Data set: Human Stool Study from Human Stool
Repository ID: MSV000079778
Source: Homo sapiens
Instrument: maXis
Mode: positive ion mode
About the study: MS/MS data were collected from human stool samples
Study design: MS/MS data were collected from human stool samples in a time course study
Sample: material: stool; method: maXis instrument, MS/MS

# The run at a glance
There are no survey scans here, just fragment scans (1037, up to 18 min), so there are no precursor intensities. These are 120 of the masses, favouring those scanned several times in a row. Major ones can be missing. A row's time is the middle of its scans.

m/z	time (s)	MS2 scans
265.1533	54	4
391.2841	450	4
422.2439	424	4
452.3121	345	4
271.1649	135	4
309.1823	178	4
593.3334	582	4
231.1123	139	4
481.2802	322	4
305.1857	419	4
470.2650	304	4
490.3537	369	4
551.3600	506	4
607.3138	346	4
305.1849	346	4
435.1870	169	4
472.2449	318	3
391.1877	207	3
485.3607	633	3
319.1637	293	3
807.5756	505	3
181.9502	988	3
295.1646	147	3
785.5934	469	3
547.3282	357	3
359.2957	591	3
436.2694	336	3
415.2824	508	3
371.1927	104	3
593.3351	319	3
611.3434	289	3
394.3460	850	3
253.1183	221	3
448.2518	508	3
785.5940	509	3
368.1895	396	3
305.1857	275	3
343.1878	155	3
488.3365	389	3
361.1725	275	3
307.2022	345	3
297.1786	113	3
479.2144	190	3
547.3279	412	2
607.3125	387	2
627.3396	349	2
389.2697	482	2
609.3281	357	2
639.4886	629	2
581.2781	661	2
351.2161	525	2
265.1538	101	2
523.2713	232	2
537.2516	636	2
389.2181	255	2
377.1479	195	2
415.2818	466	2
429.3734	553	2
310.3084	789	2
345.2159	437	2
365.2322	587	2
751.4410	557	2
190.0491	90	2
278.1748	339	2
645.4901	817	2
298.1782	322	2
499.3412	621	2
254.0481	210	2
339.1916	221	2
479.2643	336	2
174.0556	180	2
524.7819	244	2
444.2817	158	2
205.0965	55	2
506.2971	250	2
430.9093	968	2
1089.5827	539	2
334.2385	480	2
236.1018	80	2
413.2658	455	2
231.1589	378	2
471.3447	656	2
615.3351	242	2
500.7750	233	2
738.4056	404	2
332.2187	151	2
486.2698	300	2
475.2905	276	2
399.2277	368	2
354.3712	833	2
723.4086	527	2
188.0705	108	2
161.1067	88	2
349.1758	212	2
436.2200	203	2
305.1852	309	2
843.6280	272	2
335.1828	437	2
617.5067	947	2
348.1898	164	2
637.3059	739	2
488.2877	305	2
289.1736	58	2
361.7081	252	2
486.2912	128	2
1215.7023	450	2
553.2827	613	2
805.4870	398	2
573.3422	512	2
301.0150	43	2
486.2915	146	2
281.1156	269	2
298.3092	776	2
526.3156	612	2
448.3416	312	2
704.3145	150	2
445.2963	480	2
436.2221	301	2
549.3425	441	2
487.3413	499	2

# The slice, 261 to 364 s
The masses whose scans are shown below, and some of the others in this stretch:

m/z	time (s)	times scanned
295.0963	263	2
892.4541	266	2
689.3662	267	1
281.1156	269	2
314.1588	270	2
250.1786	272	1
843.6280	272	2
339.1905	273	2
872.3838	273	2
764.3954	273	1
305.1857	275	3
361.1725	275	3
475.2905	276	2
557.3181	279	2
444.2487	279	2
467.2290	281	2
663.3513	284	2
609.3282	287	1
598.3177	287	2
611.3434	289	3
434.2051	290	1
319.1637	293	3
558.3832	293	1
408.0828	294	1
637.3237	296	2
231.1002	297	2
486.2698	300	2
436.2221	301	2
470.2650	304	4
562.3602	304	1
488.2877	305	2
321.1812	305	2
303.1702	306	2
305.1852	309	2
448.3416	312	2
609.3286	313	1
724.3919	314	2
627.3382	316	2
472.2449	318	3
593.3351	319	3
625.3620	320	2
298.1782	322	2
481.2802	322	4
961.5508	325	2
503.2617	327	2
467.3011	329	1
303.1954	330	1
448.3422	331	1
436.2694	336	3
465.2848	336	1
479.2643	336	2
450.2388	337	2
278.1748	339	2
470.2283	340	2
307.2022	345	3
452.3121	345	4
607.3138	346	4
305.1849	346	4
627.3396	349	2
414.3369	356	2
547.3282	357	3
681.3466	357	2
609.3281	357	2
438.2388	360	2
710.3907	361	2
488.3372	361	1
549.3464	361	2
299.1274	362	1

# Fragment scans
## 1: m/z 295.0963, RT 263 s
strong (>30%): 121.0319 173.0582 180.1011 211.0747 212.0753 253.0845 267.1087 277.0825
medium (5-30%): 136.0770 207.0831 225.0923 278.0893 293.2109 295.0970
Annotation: Best ion formula, uncertain: C18H15O4+. Much of the strong signal is not assigned to this ion.

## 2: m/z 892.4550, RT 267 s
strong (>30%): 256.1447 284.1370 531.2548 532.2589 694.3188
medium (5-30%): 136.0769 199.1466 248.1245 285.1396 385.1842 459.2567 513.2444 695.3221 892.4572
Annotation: [M+H]+ of C44H61N9O11; probably CC(C)C(N)C(=O)NC(C(=O)NC(Cc1ccc(O)cc1)C(=O)N1CCCC1C(=O)NC(Cc1c[nH]c2ccccc12)C(=O)NC(C(=O)NC(CCC(N)=O)C(=O)O)C(C)O)C(C)C or a near isomer. Estimated probability 0.75. Class: Polypeptides.
Peak assignments: 136.0769 C8H10NO+; 199.1466 C15H19+; 892.4572 C44H62N9O11+ (precursor)

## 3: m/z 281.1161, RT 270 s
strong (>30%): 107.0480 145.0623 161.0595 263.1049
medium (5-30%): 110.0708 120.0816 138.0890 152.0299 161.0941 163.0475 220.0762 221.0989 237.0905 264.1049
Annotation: Precursor loses H2O to 263.1049. Formula: undetermined. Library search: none.

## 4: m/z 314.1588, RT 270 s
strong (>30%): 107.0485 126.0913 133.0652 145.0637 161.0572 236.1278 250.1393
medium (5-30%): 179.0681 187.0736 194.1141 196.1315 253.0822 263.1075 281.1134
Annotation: Formula: undetermined. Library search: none.

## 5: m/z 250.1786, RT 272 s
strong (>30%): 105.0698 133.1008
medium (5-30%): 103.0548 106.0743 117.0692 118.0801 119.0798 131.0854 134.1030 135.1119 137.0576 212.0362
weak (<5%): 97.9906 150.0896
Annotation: Best ion formula, uncertain: C15H24NO2+. Estimated probability 0.57.
Peak assignments: 103.0548 C8H7+; 105.0698 C8H9+; 117.0692 C9H9+; 131.0854 C10H11+; 133.1008 C10H13+; 137.0576 C8H9O2+; 150.0896 C9H12NO+

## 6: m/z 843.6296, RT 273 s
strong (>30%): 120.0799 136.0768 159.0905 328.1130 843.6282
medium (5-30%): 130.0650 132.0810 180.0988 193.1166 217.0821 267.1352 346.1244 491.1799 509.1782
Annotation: Fragments with one fitting formula: 132.0810 C9H10N+. Formula: undetermined. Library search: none.

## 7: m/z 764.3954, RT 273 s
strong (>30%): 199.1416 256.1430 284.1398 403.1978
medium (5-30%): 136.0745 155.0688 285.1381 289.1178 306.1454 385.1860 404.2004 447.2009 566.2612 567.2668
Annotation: [M+H]+ of C39H53N7O9; probably CC(C)C(N)C(=O)NC(C(=O)NC(Cc1ccc(O)cc1)C(=O)N1CCCC1C(=O)NC(Cc1c[nH]c2ccccc12)C(=O)NC(C(=O)O)C(C)O)C(C)C or a near isomer. Estimated probability 0.71. Class: Polypeptides.
Peak assignments: 136.0745 C8H10NO+

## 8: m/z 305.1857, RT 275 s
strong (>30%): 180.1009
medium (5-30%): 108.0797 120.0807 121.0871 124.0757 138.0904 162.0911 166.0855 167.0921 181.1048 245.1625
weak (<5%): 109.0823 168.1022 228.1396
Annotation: Composition C17H25N2O3+; not identified further. Estimated probability 0.98.
Peak assignments: 108.0797 C7H10N+; 120.0807 C8H10N+; 121.0871 C5H13O3+; 124.0757 C7H10NO+; 138.0904 C8H12NO+; 162.0911 C10H12NO+; 166.0855 C9H12NO2+; 168.1022 C9H14NO2+; 180.1009 C10H14NO2+; 245.1625 C15H21N2O+

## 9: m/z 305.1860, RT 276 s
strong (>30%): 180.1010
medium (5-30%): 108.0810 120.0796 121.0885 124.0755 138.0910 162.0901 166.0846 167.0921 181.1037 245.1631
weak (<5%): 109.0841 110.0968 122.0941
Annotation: Composition C17H25N2O3+; not identified further. Estimated probability 0.98.
Peak assignments: 108.0810 C7H10N+; 120.0796 C8H10N+; 124.0755 C7H10NO+; 138.0910 C8H12NO+; 162.0901 C10H12NO+; 166.0846 C9H12NO2+; 180.1010 C10H14NO2+; 245.1631 C15H21N2O+

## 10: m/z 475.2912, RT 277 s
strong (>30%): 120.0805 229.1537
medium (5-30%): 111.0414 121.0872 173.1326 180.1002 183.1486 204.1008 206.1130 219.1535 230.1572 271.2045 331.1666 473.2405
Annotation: Likely formula C25H38N4O5 ([M+H]+, ion C25H39N4O5+). A better scan would help confirm this. Estimated probability 0.91.
Structure candidates for C25H38N4O5 [M+H]+, most likely first: 0.11 CCC(C)C(NC(=O)C1CCCN1C(=O)C(Cc1ccccc1)NC(=O)C(N)C(C)C)C(=O)O (in silico); 0.04 CC(C)CC(NC(=O)C1CCCN1C(=O)C(Cc1ccccc1)NC(=O)C(N)C(C)C)C(=O)O (in silico); 0.85 none of these
Peak assignments: 120.0805 C8H10N+; 121.0872 C5H13O3+; 173.1326 C13H17+; 183.1486 C10H19N2O+; 204.1008 C12H14NO2+; 206.1130 C7H16N3O4+; 229.1537 C11H21N2O3+; 271.2045 C19H27O+

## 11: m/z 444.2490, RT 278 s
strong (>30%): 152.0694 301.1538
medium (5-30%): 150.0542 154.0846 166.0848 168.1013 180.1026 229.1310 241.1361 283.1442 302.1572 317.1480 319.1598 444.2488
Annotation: Likely formula C24H33N3O5 ([M+H]+, ion C24H34N3O5+). Estimated probability 0.88. Class: Tetrapyrroles and derivatives.
Peak assignments: 150.0542 C8H8NO2+; 152.0694 C8H10NO2+; 154.0846 C8H12NO2+; 166.0848 C9H12NO2+; 168.1013 C9H14NO2+; 180.1026 C10H14NO2+; 301.1538 C17H21N2O3+; 317.1480 C17H21N2O4+; 444.2488 C24H34N3O5+ (precursor)

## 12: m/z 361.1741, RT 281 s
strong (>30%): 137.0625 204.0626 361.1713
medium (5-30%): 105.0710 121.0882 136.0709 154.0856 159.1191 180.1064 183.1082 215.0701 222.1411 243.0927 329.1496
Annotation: Precursor loses CH4O to 329.1496. Formula: undetermined. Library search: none.

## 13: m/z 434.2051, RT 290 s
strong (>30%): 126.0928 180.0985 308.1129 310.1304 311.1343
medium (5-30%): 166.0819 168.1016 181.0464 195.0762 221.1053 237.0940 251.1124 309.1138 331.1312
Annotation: Fragments with one fitting formula: 126.0928 C7H12NO+. Formula: undetermined. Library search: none.

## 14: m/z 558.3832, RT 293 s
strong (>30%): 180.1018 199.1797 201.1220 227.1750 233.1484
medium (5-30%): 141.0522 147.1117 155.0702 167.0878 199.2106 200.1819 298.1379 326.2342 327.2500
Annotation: Likely formula C27H51N5O7 ([M+H]+, ion C27H52N5O7+). A better scan would help confirm this. Estimated probability 0.83.
Peak assignments: 147.1117 C6H15N2O2+; 155.0702 C8H11O3+; 180.1018 C10H14NO2+; 199.1797 C11H23N2O+; 201.1220 C9H17N2O3+; 227.1750 C12H23N2O2+; 233.1484 C10H21N2O4+; 326.2342 C18H32NO4+; 327.2500 C19H35O4+

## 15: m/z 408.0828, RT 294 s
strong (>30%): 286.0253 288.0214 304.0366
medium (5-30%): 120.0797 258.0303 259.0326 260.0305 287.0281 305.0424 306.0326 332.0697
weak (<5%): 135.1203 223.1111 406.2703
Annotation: Likely formula C19H18ClNO7 ([M+H]+, ion C19H19ClNO7+). Estimated probability 0.93. Class: Benzene and substituted derivatives.
Structure candidates for C19H18ClNO7 [M+H]+, most likely first: 0.49 CCOC(=O)c1c(COCC(=O)O)nc(C)c(C(=O)O)c1-c1ccccc1Cl; 0.03 CCOC(=O)c1c(C)nc(CO)c(C(=O)OCC(=O)O)c1-c1ccccc1Cl (in silico); 0.48 none of these
Peak assignments: 120.0797 C8H10N+; 223.1111 C16H15O+; 258.0303 C14H9ClNO2+; 260.0305 C10H11ClNO5+; 286.0253 C15H9ClNO3+; 304.0366 C15H11ClNO4+; 306.0326 C18H9ClNO2+; 332.0697 C17H15ClNO4+

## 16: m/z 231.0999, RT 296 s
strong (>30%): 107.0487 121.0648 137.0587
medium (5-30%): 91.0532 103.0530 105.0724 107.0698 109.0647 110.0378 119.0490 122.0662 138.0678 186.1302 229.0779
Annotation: Level 3: C14H14O3 | [M+H]+ | Dihydroresveratrol or isomer | Oc1ccc(CCc2cc(O)cc(O)c2)cc1. (Phenylpropanoids and polyketides / Stilbenes).
Peak assignments: 91.0532 C7H7+; 103.0530 C8H7+; 107.0487 C7H7O+; 109.0647 C7H9O+; 119.0490 C8H7O+; 121.0648 C8H9O+; 137.0587 C8H9O2+

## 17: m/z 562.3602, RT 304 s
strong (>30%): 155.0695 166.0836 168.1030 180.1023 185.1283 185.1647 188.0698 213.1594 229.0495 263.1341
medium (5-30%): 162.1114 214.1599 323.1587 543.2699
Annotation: Likely formula C29H47N5O6 ([M+H]+, ion C29H48N5O6+). Estimated probability 0.92. Class: Polypeptides. A better scan would help confirm this.
Peak assignments: 155.0695 C8H11O3+; 162.1114 C7H16NO3+; 168.1030 C9H14NO2+; 180.1023 C10H14NO2+; 185.1283 C9H17N2O2+; 185.1647 C10H21N2O+; 188.0698 C11H10NO2+; 213.1594 C11H21N2O2+; 263.1341 C9H19N4O5+; 323.1587 C16H23N2O5+

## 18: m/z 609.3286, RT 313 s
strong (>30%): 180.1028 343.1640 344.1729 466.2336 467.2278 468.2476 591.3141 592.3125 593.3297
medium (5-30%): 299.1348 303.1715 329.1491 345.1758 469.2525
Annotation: Likely formula C33H44N4O7 ([M+H]+, ion C33H45N4O7+). Estimated probability 0.94. Class: Tetrapyrroles and derivatives.
Structure candidates for C33H44N4O7 [M+H]+, most likely first: 0.07 C=CC1=C(C)C(Cc2[nH]c(Cc3[nH]c(CC4NC(=O)C(C)C4CCO)c(C)c3CCC(=O)O)c(CCC(=O)O)c2C)NC1=O; 0.04 CCC1=C(C)C(O)(Cc2[nH]c(Cc3[nH]c(CC4NC(=O)C(C)=C4CC)c(C)c3CCC(=O)O)c(CCC(=O)O)c2C)NC1=O; 0.89 none of these
Peak assignments: 180.1028 C10H14NO2+; 299.1348 C12H19N4O5+; 591.3141 C33H43N4O6+

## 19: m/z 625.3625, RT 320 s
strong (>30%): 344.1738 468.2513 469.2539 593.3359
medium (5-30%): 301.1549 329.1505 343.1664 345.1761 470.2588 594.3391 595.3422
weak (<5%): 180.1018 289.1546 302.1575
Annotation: Likely formula C34H48N4O7 ([M+H]+, ion C34H49N4O7+). Estimated probability 0.94. Class: Tetrapyrroles and derivatives.
Peak assignments: 180.1018 C10H14NO2+; 593.3359 C33H45N4O6+

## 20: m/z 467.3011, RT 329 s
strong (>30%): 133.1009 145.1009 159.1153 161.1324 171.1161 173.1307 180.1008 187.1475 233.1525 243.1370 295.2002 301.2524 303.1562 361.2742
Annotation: Best ion formula, uncertain: C26H43O7+. Estimated probability 0.53.
Peak assignments: 133.1009 C10H13+; 145.1009 C11H13+; 159.1153 C12H15+; 161.1324 C12H17+; 171.1161 C13H15+; 173.1307 C13H17+; 187.1475 C14H19+; 233.1525 C15H21O2+; 243.1370 C16H19O2+; 301.2524 C21H33O+; 361.2742 C23H37O3+

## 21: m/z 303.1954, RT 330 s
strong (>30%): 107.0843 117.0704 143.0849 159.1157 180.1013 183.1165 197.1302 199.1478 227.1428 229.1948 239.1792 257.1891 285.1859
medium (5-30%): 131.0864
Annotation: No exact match. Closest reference: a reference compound, CC1C(=O)CC2C3CCC(C(=O)O)C12CC3(C)CO ([M+H-H2O]+ 249.1485), shifted by +54.0470 (+C4H6). That gives C19H27O3+. The scaffold is a hypothesis.
Peak assignments: 107.0843 C8H11+; 117.0704 C9H9+; 131.0864 C10H11+; 143.0849 C11H11+; 159.1157 C12H15+; 183.1165 C14H15+; 197.1302 C15H17+; 199.1478 C15H19+; 229.1948 C17H25+; 239.1792 C18H23+; 257.1891 C18H25O+; 285.1859 C19H25O2+

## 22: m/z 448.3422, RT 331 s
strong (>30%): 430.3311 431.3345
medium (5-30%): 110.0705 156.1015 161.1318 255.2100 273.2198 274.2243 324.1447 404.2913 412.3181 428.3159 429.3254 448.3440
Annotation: Composition C27H46NO4+; not identified further. Estimated probability 1.00. Class: Steroids and steroid derivatives.
Peak assignments: 156.1015 C8H14NO2+; 161.1318 C12H17+; 255.2100 C19H27+; 273.2198 C19H29O+; 412.3181 C27H42NO2+; 430.3311 C27H44NO3+; 448.3440 C27H46NO4+ (precursor)

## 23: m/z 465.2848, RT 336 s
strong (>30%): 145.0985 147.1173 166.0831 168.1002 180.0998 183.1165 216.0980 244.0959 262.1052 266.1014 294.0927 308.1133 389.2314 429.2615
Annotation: Precursor loses 2 H2O to 429.2615. Formula: undetermined. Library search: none.

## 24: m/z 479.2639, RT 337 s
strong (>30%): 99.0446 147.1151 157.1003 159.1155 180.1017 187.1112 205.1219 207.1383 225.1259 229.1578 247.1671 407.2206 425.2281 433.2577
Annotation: Composition C26H39O8+; not identified further. Estimated probability 0.96.
Peak assignments: 99.0446 C5H7O2+; 147.1151 C11H15+; 157.1003 C12H13+; 159.1155 C12H15+; 187.1112 C13H15O+; 205.1219 C13H17O2+; 207.1383 C13H19O2+; 225.1259 C16H17O+; 229.1578 C16H21O+; 247.1671 C16H23O2+; 407.2206 C26H31O4+; 425.2281 C26H33O5+; 433.2577 C25H37O6+

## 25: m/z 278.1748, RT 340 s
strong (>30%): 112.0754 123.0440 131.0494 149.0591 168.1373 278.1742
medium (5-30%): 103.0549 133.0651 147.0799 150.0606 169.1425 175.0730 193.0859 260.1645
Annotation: Likely formula C16H23NO3 ([M+H]+, ion C16H24NO3+). Estimated probability 0.80.
Structure candidates for C16H23NO3 [M+H]+, most likely first: 0.44 O=C(CCCCc1ccc(O)c(O)c1)N1CCCCC1; 0.56 none of these
Peak assignments: 103.0549 C8H7+; 112.0754 C6H10NO+; 123.0440 C7H7O2+; 131.0494 C9H7O+; 133.0651 C9H9O+; 147.0799 C10H11O+; 149.0591 C9H9O2+; 168.1373 C10H18NO+; 175.0730 C11H11O2+; 193.0859 C11H13O3+; 260.1645 C16H22NO2+; 278.1742 C16H24NO3+ (precursor)

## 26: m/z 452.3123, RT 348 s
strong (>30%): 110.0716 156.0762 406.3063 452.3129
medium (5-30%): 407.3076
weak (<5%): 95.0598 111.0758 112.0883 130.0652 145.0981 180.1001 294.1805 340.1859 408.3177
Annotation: Likely formula C24H41N3O5 ([M+H]+, ion C24H42N3O5+). Estimated probability 0.91. Class: Carboxylic acids and derivatives.
Structure candidates for C24H41N3O5 [M+H]+, most likely first: 0.12 O=C(O)CCCCCCCCCCCCCCCCC(=O)NC(Cc1cnc[nH]1)C(=O)O (in silico); 0.04 O=C(CCCCCCCC1OC1CCCCCCCCO)NC(Cc1cnc[nH]1)C(=O)O (in silico); 0.84 none of these
Peak assignments: 95.0598 C5H7N2+; 110.0716 C5H8N3+; 130.0652 C9H8N+; 145.0981 C6H13N2O2+; 156.0762 C6H10N3O2+; 180.1001 C10H14NO2+; 294.1805 C15H24N3O3+; 340.1859 C16H26N3O5+; 406.3063 C23H40N3O3+; 408.3177 C23H42N3O3+; 452.3129 C24H42N3O5+ (precursor)

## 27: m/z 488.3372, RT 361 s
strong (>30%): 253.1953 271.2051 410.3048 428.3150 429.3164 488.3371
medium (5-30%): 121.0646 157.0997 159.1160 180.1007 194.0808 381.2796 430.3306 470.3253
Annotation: Likely formula C29H45NO5 ([M+H]+, ion C29H46NO5+). Estimated probability 0.92. Class: Steroids and steroid derivatives.
Peak assignments: 121.0646 C8H9O+; 157.0997 C12H13+; 159.1160 C12H15+; 180.1007 C10H14NO2+; 194.0808 C10H12NO3+; 253.1953 C19H25+; 271.2051 C19H27O+; 381.2796 C26H37O2+; 410.3048 C27H40NO2+; 428.3150 C27H42NO3+; 430.3306 C27H44NO3+; 470.3253 C29H44NO4+; 488.3371 C29H46NO5+ (precursor)

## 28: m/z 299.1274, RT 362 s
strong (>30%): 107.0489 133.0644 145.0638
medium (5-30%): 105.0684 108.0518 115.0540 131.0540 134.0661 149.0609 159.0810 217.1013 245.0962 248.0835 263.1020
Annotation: C18H18O4, [M+H]+: Enterolactone or an isomer (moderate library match). O=C1OCC(Cc2cccc(O)c2)C1Cc1cccc(O)c1. Class: Lignans, neolignans and related compounds > Furanoid lignans.
Peak assignments: 105.0684 C8H9+; 107.0489 C7H7O+; 133.0644 C9H9O+; 145.0638 C10H9O+; 149.0609 C9H9O2+; 159.0810 C11H11O+; 217.1013 C17H13+; 245.0962 C18H13O+

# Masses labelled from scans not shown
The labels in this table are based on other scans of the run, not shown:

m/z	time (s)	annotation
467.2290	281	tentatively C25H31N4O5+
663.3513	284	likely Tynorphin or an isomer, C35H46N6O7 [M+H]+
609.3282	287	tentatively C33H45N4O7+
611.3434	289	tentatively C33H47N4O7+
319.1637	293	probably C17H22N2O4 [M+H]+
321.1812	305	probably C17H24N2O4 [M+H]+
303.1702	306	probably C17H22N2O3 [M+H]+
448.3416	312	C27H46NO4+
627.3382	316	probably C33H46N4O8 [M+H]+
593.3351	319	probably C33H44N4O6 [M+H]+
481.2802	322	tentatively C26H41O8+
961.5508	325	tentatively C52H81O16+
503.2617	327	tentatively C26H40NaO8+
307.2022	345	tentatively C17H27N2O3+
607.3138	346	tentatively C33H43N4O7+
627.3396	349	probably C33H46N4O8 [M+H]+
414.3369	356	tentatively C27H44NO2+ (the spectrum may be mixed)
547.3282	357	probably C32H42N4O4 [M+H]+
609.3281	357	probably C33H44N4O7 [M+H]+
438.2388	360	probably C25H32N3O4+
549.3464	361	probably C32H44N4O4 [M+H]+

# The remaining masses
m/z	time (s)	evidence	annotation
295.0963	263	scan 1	tentatively C18H15O4+ (the spectrum may be mixed)
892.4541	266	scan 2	likely CC(C)C(N)C(=O)NC(C(=O)NC(Cc1ccc(O)cc1)C(=O)N1CCCC1C(=O)NC(Cc1c[nH]c2ccccc12)C(=O)NC(C(=O)NC(CCC(N)=O)C(=O)O)C(C)O)C(C)C or an isomer, C44H61N9O11 [M+H]+
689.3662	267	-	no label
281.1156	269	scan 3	no label
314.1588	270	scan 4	no label
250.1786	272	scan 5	tentatively C15H24NO2+
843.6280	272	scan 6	no label
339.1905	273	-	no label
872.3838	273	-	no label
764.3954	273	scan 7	likely CC(C)C(N)C(=O)NC(C(=O)NC(Cc1ccc(O)cc1)C(=O)N1CCCC1C(=O)NC(Cc1c[nH]c2ccccc12)C(=O)NC(C(=O)O)C(C)O)C(C)C or an isomer, C39H53N7O9 [M+H]+
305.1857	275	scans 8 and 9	C17H25N2O3+
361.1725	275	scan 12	no label
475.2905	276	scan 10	probably C25H38N4O5 [M+H]+
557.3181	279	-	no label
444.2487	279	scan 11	probably C24H33N3O5 [M+H]+
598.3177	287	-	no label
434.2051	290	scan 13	no label
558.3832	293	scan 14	probably C27H51N5O7 [M+H]+
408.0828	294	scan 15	probably C19H18ClNO7 [M+H]+
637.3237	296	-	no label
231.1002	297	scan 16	tentatively Dihydroresveratrol or an isomer, C14H14O3 [M+H]+
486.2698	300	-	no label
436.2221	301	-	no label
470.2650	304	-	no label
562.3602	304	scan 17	probably C29H47N5O6 [M+H]+
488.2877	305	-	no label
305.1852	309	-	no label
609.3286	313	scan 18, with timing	probably [M+H-H2O]+ of the molecule that gives 627.3382 (C33H46N4O8)
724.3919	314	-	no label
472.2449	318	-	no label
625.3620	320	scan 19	probably C34H48N4O7 [M+H]+
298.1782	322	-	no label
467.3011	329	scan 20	tentatively C26H43O7+
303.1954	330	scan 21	C19H27O3+
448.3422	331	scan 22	C27H46NO4+
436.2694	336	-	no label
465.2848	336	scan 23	no label
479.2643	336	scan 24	C26H39O8+
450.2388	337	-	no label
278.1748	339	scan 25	probably C16H23NO3 [M+H]+
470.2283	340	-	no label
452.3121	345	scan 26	probably C24H41N3O5 [M+H]+
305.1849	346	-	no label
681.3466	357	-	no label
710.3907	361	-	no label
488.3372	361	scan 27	probably C29H45NO5 [M+H]+
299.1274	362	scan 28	tentatively Enterolactone or an isomer, C18H18O4 [M+H]+

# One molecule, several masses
- At 316 s, 2 masses probably come from one molecule, C33H46N4O8: 627.3382 [M+H]+ and 609.3286 [M+H-H2O]+.